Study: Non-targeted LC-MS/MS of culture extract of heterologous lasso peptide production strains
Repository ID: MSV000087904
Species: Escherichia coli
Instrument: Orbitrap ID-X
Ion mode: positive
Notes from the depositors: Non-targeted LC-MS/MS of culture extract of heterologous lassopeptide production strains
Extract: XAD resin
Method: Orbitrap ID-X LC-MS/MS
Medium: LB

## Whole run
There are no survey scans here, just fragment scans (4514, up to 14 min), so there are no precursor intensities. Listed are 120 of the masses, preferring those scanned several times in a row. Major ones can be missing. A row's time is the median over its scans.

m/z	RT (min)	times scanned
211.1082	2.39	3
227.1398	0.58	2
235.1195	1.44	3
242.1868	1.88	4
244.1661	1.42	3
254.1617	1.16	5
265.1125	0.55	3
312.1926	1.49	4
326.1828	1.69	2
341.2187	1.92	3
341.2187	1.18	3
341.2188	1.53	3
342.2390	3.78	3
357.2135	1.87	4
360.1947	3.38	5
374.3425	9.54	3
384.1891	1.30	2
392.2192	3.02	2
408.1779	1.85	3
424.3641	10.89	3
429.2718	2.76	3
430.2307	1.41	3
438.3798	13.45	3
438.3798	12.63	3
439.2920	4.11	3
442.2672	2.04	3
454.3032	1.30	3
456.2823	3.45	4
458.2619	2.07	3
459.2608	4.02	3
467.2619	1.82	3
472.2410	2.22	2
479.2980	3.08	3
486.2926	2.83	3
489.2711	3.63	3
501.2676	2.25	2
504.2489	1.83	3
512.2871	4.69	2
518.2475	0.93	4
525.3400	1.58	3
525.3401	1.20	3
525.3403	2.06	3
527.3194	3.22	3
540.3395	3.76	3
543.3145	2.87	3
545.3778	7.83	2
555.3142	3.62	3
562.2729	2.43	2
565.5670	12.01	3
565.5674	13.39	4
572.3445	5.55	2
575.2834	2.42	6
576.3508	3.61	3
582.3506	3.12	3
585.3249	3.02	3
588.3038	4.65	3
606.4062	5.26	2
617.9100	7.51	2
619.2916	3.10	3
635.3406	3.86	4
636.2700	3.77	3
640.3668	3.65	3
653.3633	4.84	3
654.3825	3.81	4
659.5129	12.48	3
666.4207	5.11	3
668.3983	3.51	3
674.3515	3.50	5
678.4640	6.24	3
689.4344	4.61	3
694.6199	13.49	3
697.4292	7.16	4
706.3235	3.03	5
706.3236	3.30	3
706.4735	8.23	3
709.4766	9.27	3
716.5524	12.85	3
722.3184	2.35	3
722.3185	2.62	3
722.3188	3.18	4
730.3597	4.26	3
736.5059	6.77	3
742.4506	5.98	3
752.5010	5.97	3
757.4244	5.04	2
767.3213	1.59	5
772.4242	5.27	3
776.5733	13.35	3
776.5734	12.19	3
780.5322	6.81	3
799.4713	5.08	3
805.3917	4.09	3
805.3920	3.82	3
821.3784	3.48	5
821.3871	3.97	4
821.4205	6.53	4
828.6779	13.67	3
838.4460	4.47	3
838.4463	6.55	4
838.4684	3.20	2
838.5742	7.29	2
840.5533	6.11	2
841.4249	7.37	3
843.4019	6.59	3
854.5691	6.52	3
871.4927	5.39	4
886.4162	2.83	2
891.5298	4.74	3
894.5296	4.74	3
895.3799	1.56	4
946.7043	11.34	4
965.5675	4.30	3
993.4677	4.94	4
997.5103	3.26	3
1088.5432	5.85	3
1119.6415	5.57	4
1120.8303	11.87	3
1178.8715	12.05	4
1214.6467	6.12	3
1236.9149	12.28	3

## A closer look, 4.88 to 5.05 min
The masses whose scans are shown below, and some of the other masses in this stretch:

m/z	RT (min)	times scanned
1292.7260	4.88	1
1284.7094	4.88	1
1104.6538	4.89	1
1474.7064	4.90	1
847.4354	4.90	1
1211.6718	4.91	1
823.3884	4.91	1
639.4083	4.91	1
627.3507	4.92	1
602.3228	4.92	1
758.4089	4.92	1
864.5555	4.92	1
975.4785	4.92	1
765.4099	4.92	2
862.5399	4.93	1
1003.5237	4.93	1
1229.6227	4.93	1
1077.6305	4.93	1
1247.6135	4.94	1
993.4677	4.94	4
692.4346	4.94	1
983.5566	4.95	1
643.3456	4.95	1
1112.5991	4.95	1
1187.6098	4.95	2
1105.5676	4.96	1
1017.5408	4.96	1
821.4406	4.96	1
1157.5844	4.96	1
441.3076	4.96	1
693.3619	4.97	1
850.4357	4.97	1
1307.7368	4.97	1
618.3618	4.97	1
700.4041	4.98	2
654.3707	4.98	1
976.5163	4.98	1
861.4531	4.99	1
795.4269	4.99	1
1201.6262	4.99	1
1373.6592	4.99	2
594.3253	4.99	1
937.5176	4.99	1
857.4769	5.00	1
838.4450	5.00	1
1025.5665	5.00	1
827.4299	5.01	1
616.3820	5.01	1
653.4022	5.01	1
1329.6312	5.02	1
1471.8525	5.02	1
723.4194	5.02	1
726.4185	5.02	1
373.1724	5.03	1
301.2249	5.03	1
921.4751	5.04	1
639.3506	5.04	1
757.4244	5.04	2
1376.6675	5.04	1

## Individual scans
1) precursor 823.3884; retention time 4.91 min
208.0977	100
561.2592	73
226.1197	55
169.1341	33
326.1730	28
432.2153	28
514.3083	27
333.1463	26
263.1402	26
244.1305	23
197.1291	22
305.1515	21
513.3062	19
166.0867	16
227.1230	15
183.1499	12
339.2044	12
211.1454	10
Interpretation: Small ions: 169.1341 C9H17N2O+, 166.0867 C9H12NO2+.

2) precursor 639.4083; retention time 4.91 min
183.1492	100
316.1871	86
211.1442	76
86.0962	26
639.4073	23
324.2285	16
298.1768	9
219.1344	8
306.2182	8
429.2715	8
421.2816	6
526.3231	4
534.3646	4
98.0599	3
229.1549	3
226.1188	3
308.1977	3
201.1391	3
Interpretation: Likely formula C31H54N6O8 ([M+H]+, ion C31H55N6O8+). Estimated probability 0.99.
Peak assignments: m/z 639.4073 C31H55N6O8+ (precursor) | m/z 429.2715 C20H37N4O6+ | m/z 324.2285 C17H30N3O3+ | m/z 316.1871 C14H26N3O5+ | m/z 306.2182 C17H28N3O2+ | m/z 298.1768 C14H24N3O4+ | m/z 219.1344 C9H19N2O4+ | m/z 211.1442 C11H19N2O2+ | m/z 183.1492 C10H19N2O+ | m/z 86.0962 C5H12N+

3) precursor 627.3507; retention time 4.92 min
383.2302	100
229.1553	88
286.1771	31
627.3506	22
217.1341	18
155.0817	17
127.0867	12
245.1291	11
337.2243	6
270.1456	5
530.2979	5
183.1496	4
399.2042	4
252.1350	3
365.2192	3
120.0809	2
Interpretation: Likely Isoleucine, L-prolyl-phenylalanyl-prolylglycyl-prolyl-, CCC(C)C(NC(=O)C1CCCN1C(=O)CNC(=O)C1CCCN1C(=O)C(Cc1ccccc1)NC(=O)C1CCCN1)C(=O)O or a close isomer (C32H46N6O7, [M+H]+). Estimated probability 0.72.
Peak assignments: m/z 627.3506 C32H47N6O7+ (precursor) | m/z 530.2979 C27H40N5O6+ (loss of C5H7NO) | m/z 383.2302 C18H31N4O5+ | m/z 337.2243 C17H29N4O3+ | m/z 286.1771 C13H24N3O4+ | m/z 270.1456 C12H20N3O4+ | m/z 245.1291 C14H17N2O2+ | m/z 229.1553 C11H21N2O3+ | m/z 217.1341 C13H17N2O+ | m/z 183.1496 C10H19N2O+ | m/z 155.0817 C7H11N2O2+ | m/z 127.0867 C6H11N2O+

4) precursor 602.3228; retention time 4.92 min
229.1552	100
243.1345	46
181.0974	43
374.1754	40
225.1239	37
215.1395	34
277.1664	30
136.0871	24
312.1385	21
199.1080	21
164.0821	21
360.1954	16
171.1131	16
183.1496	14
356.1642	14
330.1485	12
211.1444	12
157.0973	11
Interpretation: Likely formula C27H47N5O8S ([M+H]+, ion C27H48N5O8S+). Estimated probability 0.99.
Peak assignments: m/z 374.1754 C16H28N3O5S+ | m/z 356.1642 C16H26N3O4S+ | m/z 277.1664 C14H21N4O2+ | m/z 243.1345 C11H19N2O4+ | m/z 229.1552 C11H21N2O3+ | m/z 225.1239 C11H17N2O3+ | m/z 215.1395 C10H19N2O3+ | m/z 211.1444 C11H19N2O2+ | m/z 199.1080 C9H15N2O3+ | m/z 183.1496 C10H19N2O+ | m/z 181.0974 C9H13N2O2+ | m/z 171.1131 C8H15N2O2+ | m/z 164.0821 C8H10N3O+ | m/z 157.0973 C7H13N2O2+ | m/z 136.0871 C7H10N3+

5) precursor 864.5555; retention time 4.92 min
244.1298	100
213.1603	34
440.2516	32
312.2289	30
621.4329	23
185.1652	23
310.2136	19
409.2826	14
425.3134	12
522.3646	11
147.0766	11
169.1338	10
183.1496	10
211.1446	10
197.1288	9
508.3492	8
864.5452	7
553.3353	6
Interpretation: Likely formula C42H73N9O10 ([M+H]+, ion C42H74N9O10+). Estimated probability 0.92.
Peak assignments: m/z 312.2289 C16H30N3O3+ | m/z 310.2136 C16H28N3O3+ | m/z 213.1603 C11H21N2O2+ | m/z 211.1446 C11H19N2O2+ | m/z 197.1288 C10H17N2O2+ | m/z 185.1652 C10H21N2O+ | m/z 183.1496 C10H19N2O+ | m/z 169.1338 C9H17N2O+ | m/z 147.0766 C5H11N2O3+

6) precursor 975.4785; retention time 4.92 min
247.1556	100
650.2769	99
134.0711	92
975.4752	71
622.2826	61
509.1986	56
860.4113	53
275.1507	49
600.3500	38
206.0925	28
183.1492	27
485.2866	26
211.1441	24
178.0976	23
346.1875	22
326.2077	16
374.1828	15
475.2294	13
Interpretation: Small ions: 134.0711 C7H8N3+.

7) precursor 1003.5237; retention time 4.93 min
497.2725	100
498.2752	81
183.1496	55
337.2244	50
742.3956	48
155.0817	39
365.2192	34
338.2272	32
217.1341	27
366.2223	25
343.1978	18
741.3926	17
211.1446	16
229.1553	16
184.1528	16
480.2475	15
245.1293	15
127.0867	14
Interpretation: Small ions: 155.0817 C7H11N2O2+, 127.0867 C6H11N2O+.

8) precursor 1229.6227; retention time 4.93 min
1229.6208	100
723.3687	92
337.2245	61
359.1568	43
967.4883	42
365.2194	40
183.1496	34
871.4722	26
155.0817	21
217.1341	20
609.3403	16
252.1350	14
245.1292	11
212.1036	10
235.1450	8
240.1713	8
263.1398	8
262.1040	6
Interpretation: Tentative composition C60H85N12O16+. Estimated probability 0.53.
Peak assignments: m/z 1229.6208 C60H85N12O16+ (precursor) | m/z 337.2245 C17H29N4O3+ | m/z 263.1398 C14H19N2O3+ | m/z 252.1350 C12H18N3O3+ | m/z 245.1292 C14H17N2O2+ | m/z 240.1713 C12H22N3O2+ | m/z 235.1450 C13H19N2O2+ | m/z 217.1341 C13H17N2O+ | m/z 212.1036 C9H14N3O3+ | m/z 183.1496 C10H19N2O+ | m/z 155.0817 C7H11N2O2+

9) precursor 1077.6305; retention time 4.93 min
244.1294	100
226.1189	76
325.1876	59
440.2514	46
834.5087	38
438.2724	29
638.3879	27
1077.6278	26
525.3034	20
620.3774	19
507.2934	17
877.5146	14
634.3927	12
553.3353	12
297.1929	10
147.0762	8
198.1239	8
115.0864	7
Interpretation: Likely formula C50H84N12O14 ([M+H]+, ion C50H85N12O14+). Estimated probability 0.78.
Peak assignments: m/z 1077.6278 C50H85N12O14+ (precursor) | m/z 297.1929 C14H25N4O3+ | m/z 244.1294 C10H18N3O4+ | m/z 226.1189 C10H16N3O3+ | m/z 198.1239 C9H16N3O2+ | m/z 147.0762 C5H11N2O3+ | m/z 115.0864 C5H11N2O+

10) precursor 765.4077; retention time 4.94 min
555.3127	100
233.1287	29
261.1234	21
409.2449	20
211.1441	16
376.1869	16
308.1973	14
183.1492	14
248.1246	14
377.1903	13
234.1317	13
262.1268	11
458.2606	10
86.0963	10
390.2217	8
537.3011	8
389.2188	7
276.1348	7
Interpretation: Small ions: 86.0963 C5H12N+.

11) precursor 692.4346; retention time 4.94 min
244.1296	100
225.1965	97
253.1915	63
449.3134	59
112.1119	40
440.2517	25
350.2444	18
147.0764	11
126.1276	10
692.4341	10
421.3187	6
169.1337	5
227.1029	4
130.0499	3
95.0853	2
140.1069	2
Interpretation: Small ions: 169.1337 C9H17N2O+, 147.0764 C5H11N2O3+, 126.1276 C8H16N+, 112.1119 C7H14N+.

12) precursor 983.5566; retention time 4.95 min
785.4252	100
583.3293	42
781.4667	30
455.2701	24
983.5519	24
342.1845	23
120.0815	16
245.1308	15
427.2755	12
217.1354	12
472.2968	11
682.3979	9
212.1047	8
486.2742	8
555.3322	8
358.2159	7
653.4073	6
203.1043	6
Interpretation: Likely formula C24H37N5O6 ([2M+H]+, ion C48H75N10O12+). Another ion of the same compound would help confirm this. Estimated probability 0.73.
Peak assignments: m/z 983.5519 C48H75N10O12+ (precursor) | m/z 203.1043 C9H11N6+ | m/z 120.0815 C8H10N+

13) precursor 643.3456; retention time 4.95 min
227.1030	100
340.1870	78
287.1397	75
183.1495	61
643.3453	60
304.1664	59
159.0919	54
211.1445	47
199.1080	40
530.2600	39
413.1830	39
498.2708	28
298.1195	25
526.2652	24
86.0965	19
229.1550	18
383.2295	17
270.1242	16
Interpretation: The ion is C32H47N6O8+. Estimated probability 0.99.
Peak assignments: m/z 643.3453 C32H47N6O8+ (precursor) | m/z 530.2600 C26H36N5O7+ (loss of C6H11NO) | m/z 526.2652 C27H36N5O6+ (loss of C5H11NO2) | m/z 498.2708 C26H36N5O5+ (loss of C6H11NO3) | m/z 413.1830 C21H25N4O5+ | m/z 383.2295 C18H31N4O5+ | m/z 340.1870 C16H26N3O5+ | m/z 304.1664 C16H22N3O3+ | m/z 298.1195 C16H16N3O3+ | m/z 287.1397 C16H19N2O3+ | m/z 270.1242 C15H16N3O2+ | m/z 229.1550 C11H21N2O3+ | m/z 227.1030 C10H15N2O4+ | m/z 211.1445 C11H19N2O2+ | m/z 199.1080 C9H15N2O3+ | m/z 183.1495 C10H19N2O+ | m/z 159.0919 C10H11N2+ | m/z 86.0965 C5H12N+

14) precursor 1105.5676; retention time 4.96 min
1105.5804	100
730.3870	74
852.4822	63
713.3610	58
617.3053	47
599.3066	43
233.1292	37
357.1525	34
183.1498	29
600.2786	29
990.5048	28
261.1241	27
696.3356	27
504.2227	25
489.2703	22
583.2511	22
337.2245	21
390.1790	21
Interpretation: Likely formula C53H76N12O14 ([M+H]+, ion C53H77N12O14+). Estimated probability 0.80.
Peak assignments: m/z 1105.5804 C53H77N12O14+ (precursor) | m/z 337.2245 C17H29N4O3+ | m/z 261.1241 C14H17N2O3+ | m/z 233.1292 C13H17N2O2+ | m/z 183.1498 C10H19N2O+

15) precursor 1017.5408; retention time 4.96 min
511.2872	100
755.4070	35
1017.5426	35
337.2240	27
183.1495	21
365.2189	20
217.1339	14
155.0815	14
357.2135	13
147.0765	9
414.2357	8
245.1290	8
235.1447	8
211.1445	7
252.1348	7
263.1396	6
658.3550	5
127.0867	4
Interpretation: Tentative composition C51H73N10O12+. Another ion of the same compound would help confirm this. Estimated probability 0.73.
Peak assignments: m/z 1017.5426 C51H73N10O12+ (precursor) | m/z 337.2240 C17H29N4O3+ | m/z 263.1396 C14H19N2O3+ | m/z 252.1348 C12H18N3O3+ | m/z 245.1290 C14H17N2O2+ | m/z 235.1447 C13H19N2O2+ | m/z 217.1339 C13H17N2O+ | m/z 211.1445 C11H19N2O2+ | m/z 183.1495 C10H19N2O+ | m/z 155.0815 C7H11N2O2+ | m/z 147.0765 C5H11N2O3+ | m/z 127.0867 C6H11N2O+

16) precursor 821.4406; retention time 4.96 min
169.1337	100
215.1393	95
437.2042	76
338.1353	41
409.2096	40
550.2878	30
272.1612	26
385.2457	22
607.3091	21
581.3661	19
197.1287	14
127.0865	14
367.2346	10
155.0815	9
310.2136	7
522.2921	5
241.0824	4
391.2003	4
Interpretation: Likely formula C38H60N8O12 ([M+H]+, ion C38H61N8O12+). Estimated probability 0.91.
Structure candidates for C38H60N8O12 [M+H]+, most likely first: CC(C)CC(NC(=O)C(NC(=O)C1CCCN1C(=O)C(CCC(=O)O)NC(=O)C1CCC(=O)N1)C(C)C)C(=O)NCC(=O)N1CCCC1C(=O)NC(C(=O)O)C(C)C (in silico) (0.20) | something else (0.80)
Peak assignments: m/z 310.2136 C16H28N3O3+ | m/z 215.1393 C10H19N2O3+ | m/z 197.1287 C10H17N2O2+ | m/z 169.1337 C9H17N2O+ | m/z 155.0815 C7H11N2O2+ | m/z 127.0865 C6H11N2O+

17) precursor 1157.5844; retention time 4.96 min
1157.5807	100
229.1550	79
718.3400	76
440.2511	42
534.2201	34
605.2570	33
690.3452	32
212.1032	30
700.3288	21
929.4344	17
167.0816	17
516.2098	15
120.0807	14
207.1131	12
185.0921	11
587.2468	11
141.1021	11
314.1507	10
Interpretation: Tentative composition C53H81N12O17+. Estimated probability 0.56.
Peak assignments: m/z 1157.5807 C53H81N12O17+ (precursor) | m/z 314.1507 C17H20N3O3+ | m/z 229.1550 C11H21N2O3+ | m/z 212.1032 C9H14N3O3+ | m/z 207.1131 C11H15N2O2+ | m/z 185.0921 C8H13N2O3+ | m/z 167.0816 C8H11N2O2+ | m/z 141.1021 C7H13N2O+ | m/z 120.0807 C8H10N+

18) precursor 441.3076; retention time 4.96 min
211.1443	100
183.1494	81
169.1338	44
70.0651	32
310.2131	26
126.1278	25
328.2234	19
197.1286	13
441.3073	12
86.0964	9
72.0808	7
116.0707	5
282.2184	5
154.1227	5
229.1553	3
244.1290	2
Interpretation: Likely formula C22H40N4O5 ([M+H]+, ion C22H41N4O5+). Estimated probability 0.96.
Peak assignments: m/z 441.3073 C22H41N4O5+ (precursor) | m/z 328.2234 C16H30N3O4+ (loss of C6H11NO) | m/z 310.2131 C16H28N3O3+ (loss of C6H13NO2) | m/z 282.2184 C15H28N3O2+ (loss of C7H13NO3) | m/z 211.1443 C11H19N2O2+ | m/z 197.1286 C10H17N2O2+ | m/z 183.1494 C10H19N2O+ | m/z 169.1338 C9H17N2O+ | m/z 154.1227 C9H16NO+ | m/z 126.1278 C8H16N+ | m/z 116.0707 C5H10NO2+ | m/z 86.0964 C5H12N+ | m/z 72.0808 C4H10N+ | m/z 70.0651 C4H8N+

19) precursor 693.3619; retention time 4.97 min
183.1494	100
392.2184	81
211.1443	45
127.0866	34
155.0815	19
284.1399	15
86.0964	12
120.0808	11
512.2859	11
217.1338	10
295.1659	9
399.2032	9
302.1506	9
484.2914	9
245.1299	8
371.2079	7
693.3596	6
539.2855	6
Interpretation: Likely formula C36H48N6O8 ([M+H]+, ion C36H49N6O8+). Estimated probability 0.95. Class: Polypeptides.
Peak assignments: m/z 693.3596 C36H49N6O8+ (precursor) | m/z 539.2855 C29H39N4O6+ (loss of C7H10N2O2) | m/z 512.2859 C27H38N5O5+ (loss of C9H11NO3) | m/z 392.2184 C20H30N3O5+ | m/z 302.1506 C16H20N3O3+ | m/z 284.1399 C16H18N3O2+ | m/z 217.1338 C13H17N2O+ | m/z 211.1443 C11H19N2O2+ | m/z 183.1494 C10H19N2O+ | m/z 155.0815 C7H11N2O2+ | m/z 127.0866 C6H11N2O+ | m/z 120.0808 C8H10N+ | m/z 86.0964 C5H12N+

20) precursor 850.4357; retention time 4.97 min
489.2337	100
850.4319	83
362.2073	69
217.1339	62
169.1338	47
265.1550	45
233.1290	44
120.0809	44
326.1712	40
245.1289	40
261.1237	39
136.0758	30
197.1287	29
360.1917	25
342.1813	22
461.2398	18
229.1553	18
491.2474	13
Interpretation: Small ions: 169.1338 C9H17N2O+, 136.0758 C8H10NO+, 120.0809 C8H10N+.

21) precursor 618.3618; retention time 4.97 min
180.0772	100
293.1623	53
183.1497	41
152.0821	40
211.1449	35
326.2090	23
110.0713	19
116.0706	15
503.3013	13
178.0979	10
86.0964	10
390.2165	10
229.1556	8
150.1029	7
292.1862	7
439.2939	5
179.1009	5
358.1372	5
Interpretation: Likely formula C30H47N7O7 ([M+H]+, ion C30H48N7O7+). Estimated probability 0.97. Class: Polypeptides.
Peak assignments: m/z 358.1372 C13H20N5O7+ | m/z 292.1862 C12H26N3O5+ | m/z 229.1556 C11H21N2O3+ | m/z 211.1449 C11H19N2O2+ | m/z 183.1497 C10H19N2O+ | m/z 180.0772 C8H10N3O2+ | m/z 178.0979 C9H12N3O+ | m/z 152.0821 C7H10N3O+ | m/z 150.1029 C8H12N3+ | m/z 116.0706 C5H10NO2+ | m/z 110.0713 C5H8N3+ | m/z 86.0964 C5H12N+

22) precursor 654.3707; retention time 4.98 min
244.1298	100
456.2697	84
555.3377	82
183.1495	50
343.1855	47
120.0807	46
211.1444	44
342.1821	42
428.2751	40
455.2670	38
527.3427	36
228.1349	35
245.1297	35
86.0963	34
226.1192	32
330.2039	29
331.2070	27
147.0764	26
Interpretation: Small ions: 147.0764 C5H11N2O3+, 120.0807 C8H10N+, 86.0963 C5H12N+.

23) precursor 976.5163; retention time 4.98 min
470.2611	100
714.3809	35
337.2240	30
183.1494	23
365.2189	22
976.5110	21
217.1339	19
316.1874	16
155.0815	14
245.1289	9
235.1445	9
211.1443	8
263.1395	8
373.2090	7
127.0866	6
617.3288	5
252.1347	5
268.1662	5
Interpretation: Likely formula C49H69N9O12 ([M+H]+, ion C49H70N9O12+). Estimated probability 0.81.
Peak assignments: m/z 976.5110 C49H70N9O12+ (precursor) | m/z 337.2240 C17H29N4O3+ | m/z 268.1662 C13H22N3O3+ | m/z 263.1395 C14H19N2O3+ | m/z 252.1347 C12H18N3O3+ | m/z 245.1289 C14H17N2O2+ | m/z 235.1445 C13H19N2O2+ | m/z 217.1339 C13H17N2O+ | m/z 211.1443 C11H19N2O2+ | m/z 183.1494 C10H19N2O+ | m/z 155.0815 C7H11N2O2+ | m/z 127.0866 C6H11N2O+

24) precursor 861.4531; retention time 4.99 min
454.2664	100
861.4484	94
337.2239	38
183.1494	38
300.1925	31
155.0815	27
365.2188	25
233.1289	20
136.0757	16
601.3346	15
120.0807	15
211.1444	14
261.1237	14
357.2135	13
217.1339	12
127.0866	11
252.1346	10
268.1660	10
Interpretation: Tentative composition C44H61N8O10+. Estimated probability 0.67.
Peak assignments: m/z 861.4484 C44H61N8O10+ (precursor) | m/z 601.3346 C30H45N6O7+ | m/z 268.1660 C13H22N3O3+ | m/z 261.1237 C14H17N2O3+ | m/z 252.1346 C12H18N3O3+ | m/z 233.1289 C13H17N2O2+ | m/z 217.1339 C13H17N2O+ | m/z 211.1444 C11H19N2O2+ | m/z 183.1494 C10H19N2O+ | m/z 155.0815 C7H11N2O2+ | m/z 136.0757 C8H10NO+ | m/z 127.0866 C6H11N2O+ | m/z 120.0807 C8H10N+

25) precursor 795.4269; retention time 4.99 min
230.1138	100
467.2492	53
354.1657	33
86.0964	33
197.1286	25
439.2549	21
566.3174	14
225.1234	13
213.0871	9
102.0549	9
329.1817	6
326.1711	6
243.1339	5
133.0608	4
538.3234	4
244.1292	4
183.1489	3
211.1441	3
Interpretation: Likely formula C36H58N8O12 ([M+H]+, ion C36H59N8O12+). Estimated probability 0.76.
Structure candidates for C36H58N8O12 [M+H]+, most likely first: CCC(C)C(NC(=O)C(CCC(=O)O)NC(=O)C(CC(C)C)NC(=O)C1CCC(=O)N1)C(=O)NC(C(=O)N1CCCC1C(=O)NC(CC(N)=O)C(=O)O)C(C)C (in silico) (0.08) | CCC(C)C(NC(=O)C1CCC(=O)N1)C(=O)NC(CCC(=O)O)C(=O)NC(C(=O)NC(C(=O)N1CCCC1C(=O)NC(CC(N)=O)C(=O)O)C(C)C)C(C)CC (in silico) (0.03) | something else (0.89)
Peak assignments: m/z 354.1657 C16H24N3O6+ | m/z 326.1711 C15H24N3O5+ | m/z 243.1339 C11H19N2O4+ | m/z 230.1138 C9H16N3O4+ | m/z 225.1234 C11H17N2O3+ | m/z 213.0871 C9H13N2O4+ | m/z 197.1286 C10H17N2O2+ | m/z 133.0608 C4H9N2O3+ | m/z 102.0549 C4H8NO2+ | m/z 86.0964 C5H12N+

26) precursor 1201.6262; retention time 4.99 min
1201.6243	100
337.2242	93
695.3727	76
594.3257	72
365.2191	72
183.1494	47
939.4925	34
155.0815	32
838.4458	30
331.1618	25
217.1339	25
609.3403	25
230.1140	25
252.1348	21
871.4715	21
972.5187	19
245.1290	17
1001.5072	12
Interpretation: Tentatively CCC(C)C(NC(=O)C1CCCN1C(=O)CNC(=O)C1CCCN1C(=O)C(Cc1ccccc1)NC(=O)C1CCCN1C(=O)C(N)Cc1ccc(O)cc1)C(=O)N1CCCC1C(=O)NC(CC(N)=O)C(=O)NC(CO)C(=O)NC(CC(C)C)C(=O)O or a related isomer (C59H84N12O15, [M+H]+). Estimated probability 0.50.
Peak assignments: m/z 1201.6243 C59H85N12O15+ (precursor) | m/z 337.2242 C17H29N4O3+ | m/z 252.1348 C12H18N3O3+ | m/z 245.1290 C14H17N2O2+ | m/z 217.1339 C13H17N2O+ | m/z 183.1494 C10H19N2O+ | m/z 155.0815 C7H11N2O2+

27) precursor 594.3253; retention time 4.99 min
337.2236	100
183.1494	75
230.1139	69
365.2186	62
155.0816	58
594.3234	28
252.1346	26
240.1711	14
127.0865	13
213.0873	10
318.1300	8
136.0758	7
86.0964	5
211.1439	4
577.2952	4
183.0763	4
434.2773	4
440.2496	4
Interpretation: Tentatively CCC(C)C(NC(=O)C1CCCN1C(=O)CNC(=O)C1CCCN1)C(=O)N1CCCC1C(=O)NC(CC(N)=O)C(=O)O or a related isomer (C27H43N7O8, [M+H]+). Estimated probability 0.52.
Structure candidates for C27H43N7O8 [M+H]+, most likely first: CCC(C)C(NC(=O)C1CCCN1C(=O)CNC(=O)C1CCCN1)C(=O)N1CCCC1C(=O)NC(CC(N)=O)C(=O)O (0.40) | CC(C)CC(NC(=O)C1CCCN1C(=O)CNC(=O)C1CCCN1)C(=O)N1CCCC1C(=O)NC(CC(N)=O)C(=O)O (in silico) (0.04) | something else (0.56)
Peak assignments: m/z 594.3234 C27H44N7O8+ (precursor) | m/z 252.1346 C12H18N3O3+ | m/z 240.1711 C12H22N3O2+ | m/z 230.1139 C9H16N3O4+ | m/z 213.0873 C9H13N2O4+ | m/z 211.1439 C11H19N2O2+ | m/z 183.1494 C10H19N2O+ | m/z 155.0816 C7H11N2O2+ | m/z 136.0758 C8H10NO+ | m/z 127.0865 C6H11N2O+ | m/z 86.0964 C5H12N+

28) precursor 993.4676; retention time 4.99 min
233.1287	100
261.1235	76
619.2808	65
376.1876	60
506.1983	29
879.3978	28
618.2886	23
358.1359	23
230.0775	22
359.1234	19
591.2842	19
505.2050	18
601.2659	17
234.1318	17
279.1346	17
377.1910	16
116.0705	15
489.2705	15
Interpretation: Tentative composition C47H65N10O14+. This scan alone may not settle the call. Estimated probability 0.76.
Peak assignments: m/z 879.3978 C41H55N10O12+ (loss of C6H10O2) | m/z 359.1234 C18H19N2O6+ | m/z 261.1235 C14H17N2O3+ | m/z 233.1287 C13H17N2O2+ | m/z 230.0775 C8H12N3O5+ | m/z 116.0705 C5H10NO2+

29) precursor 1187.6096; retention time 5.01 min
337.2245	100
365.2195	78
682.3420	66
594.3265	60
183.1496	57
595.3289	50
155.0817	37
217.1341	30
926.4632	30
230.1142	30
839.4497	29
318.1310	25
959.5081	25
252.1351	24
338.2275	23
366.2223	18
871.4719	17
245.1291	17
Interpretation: Likely formula C58H82N12O15 ([M+H]+, ion C58H83N12O15+). This scan alone may not settle the call. Estimated probability 0.75.
Peak assignments: m/z 337.2245 C17H29N4O3+ | m/z 252.1351 C12H18N3O3+ | m/z 245.1291 C14H17N2O2+ | m/z 217.1341 C13H17N2O+ | m/z 183.1496 C10H19N2O+ | m/z 155.0817 C7H11N2O2+

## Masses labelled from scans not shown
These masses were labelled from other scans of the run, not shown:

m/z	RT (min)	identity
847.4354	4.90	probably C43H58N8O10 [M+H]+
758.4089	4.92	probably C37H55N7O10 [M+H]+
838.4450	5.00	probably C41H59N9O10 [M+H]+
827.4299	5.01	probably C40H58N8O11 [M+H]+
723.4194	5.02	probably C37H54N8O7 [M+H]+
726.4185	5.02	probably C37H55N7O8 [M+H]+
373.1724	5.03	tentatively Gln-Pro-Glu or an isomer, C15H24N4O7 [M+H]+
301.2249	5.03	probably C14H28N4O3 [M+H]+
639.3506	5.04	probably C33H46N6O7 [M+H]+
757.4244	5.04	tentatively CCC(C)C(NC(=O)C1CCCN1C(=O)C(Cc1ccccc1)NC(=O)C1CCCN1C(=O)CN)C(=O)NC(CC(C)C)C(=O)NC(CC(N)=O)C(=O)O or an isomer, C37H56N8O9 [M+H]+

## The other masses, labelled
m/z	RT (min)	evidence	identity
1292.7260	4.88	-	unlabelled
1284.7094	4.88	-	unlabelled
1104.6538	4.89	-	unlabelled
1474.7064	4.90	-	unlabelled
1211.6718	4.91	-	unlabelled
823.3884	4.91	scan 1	unlabelled
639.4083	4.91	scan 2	probably C31H54N6O8 [M+H]+
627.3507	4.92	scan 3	likely Isoleucine, L-prolyl-phenylalanyl-prolylglycyl-prolyl- or an isomer, C32H46N6O7 [M+H]+
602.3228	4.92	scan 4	probably C27H47N5O8S [M+H]+
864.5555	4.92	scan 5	probably C42H73N9O10 [M+H]+
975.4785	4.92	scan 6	unlabelled
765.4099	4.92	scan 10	unlabelled
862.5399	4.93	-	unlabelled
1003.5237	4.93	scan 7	unlabelled
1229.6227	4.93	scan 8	tentatively C60H85N12O16+
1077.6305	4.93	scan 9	probably C50H84N12O14 [M+H]+
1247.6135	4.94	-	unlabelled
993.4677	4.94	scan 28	tentatively C47H65N10O14+
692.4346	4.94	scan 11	unlabelled
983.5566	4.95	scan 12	probably C24H37N5O6 [2M+H]+
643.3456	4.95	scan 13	C32H47N6O8+
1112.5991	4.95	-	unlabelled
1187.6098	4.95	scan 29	probably C58H82N12O15 [M+H]+
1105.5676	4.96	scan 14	probably C53H76N12O14 [M+H]+
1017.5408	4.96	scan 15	tentatively C51H73N10O12+
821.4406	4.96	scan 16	probably C38H60N8O12 [M+H]+
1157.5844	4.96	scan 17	tentatively C53H81N12O17+
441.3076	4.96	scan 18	probably C22H40N4O5 [M+H]+
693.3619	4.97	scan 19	probably C36H48N6O8 [M+H]+
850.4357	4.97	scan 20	unlabelled
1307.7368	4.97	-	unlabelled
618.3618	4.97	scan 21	probably C30H47N7O7 [M+H]+
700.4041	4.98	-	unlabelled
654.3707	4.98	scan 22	unlabelled
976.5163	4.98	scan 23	probably C49H69N9O12 [M+H]+
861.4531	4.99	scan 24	tentatively C44H61N8O10+
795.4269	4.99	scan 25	probably C36H58N8O12 [M+H]+
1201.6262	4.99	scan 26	tentatively CCC(C)C(NC(=O)C1CCCN1C(=O)CNC(=O)C1CCCN1C(=O)C(Cc1ccccc1)NC(=O)C1CCCN1C(=O)C(N)Cc1ccc(O)cc1)C(=O)N1CCCC1C(=O)NC(CC(N)=O)C(=O)NC(CO)C(=O)NC(CC(C)C)C(=O)O or an isomer, C59H84N12O15 [M+H]+
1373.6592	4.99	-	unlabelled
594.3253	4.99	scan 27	tentatively CCC(C)C(NC(=O)C1CCCN1C(=O)CNC(=O)C1CCCN1)C(=O)N1CCCC1C(=O)NC(CC(N)=O)C(=O)O or an isomer, C27H43N7O8 [M+H]+
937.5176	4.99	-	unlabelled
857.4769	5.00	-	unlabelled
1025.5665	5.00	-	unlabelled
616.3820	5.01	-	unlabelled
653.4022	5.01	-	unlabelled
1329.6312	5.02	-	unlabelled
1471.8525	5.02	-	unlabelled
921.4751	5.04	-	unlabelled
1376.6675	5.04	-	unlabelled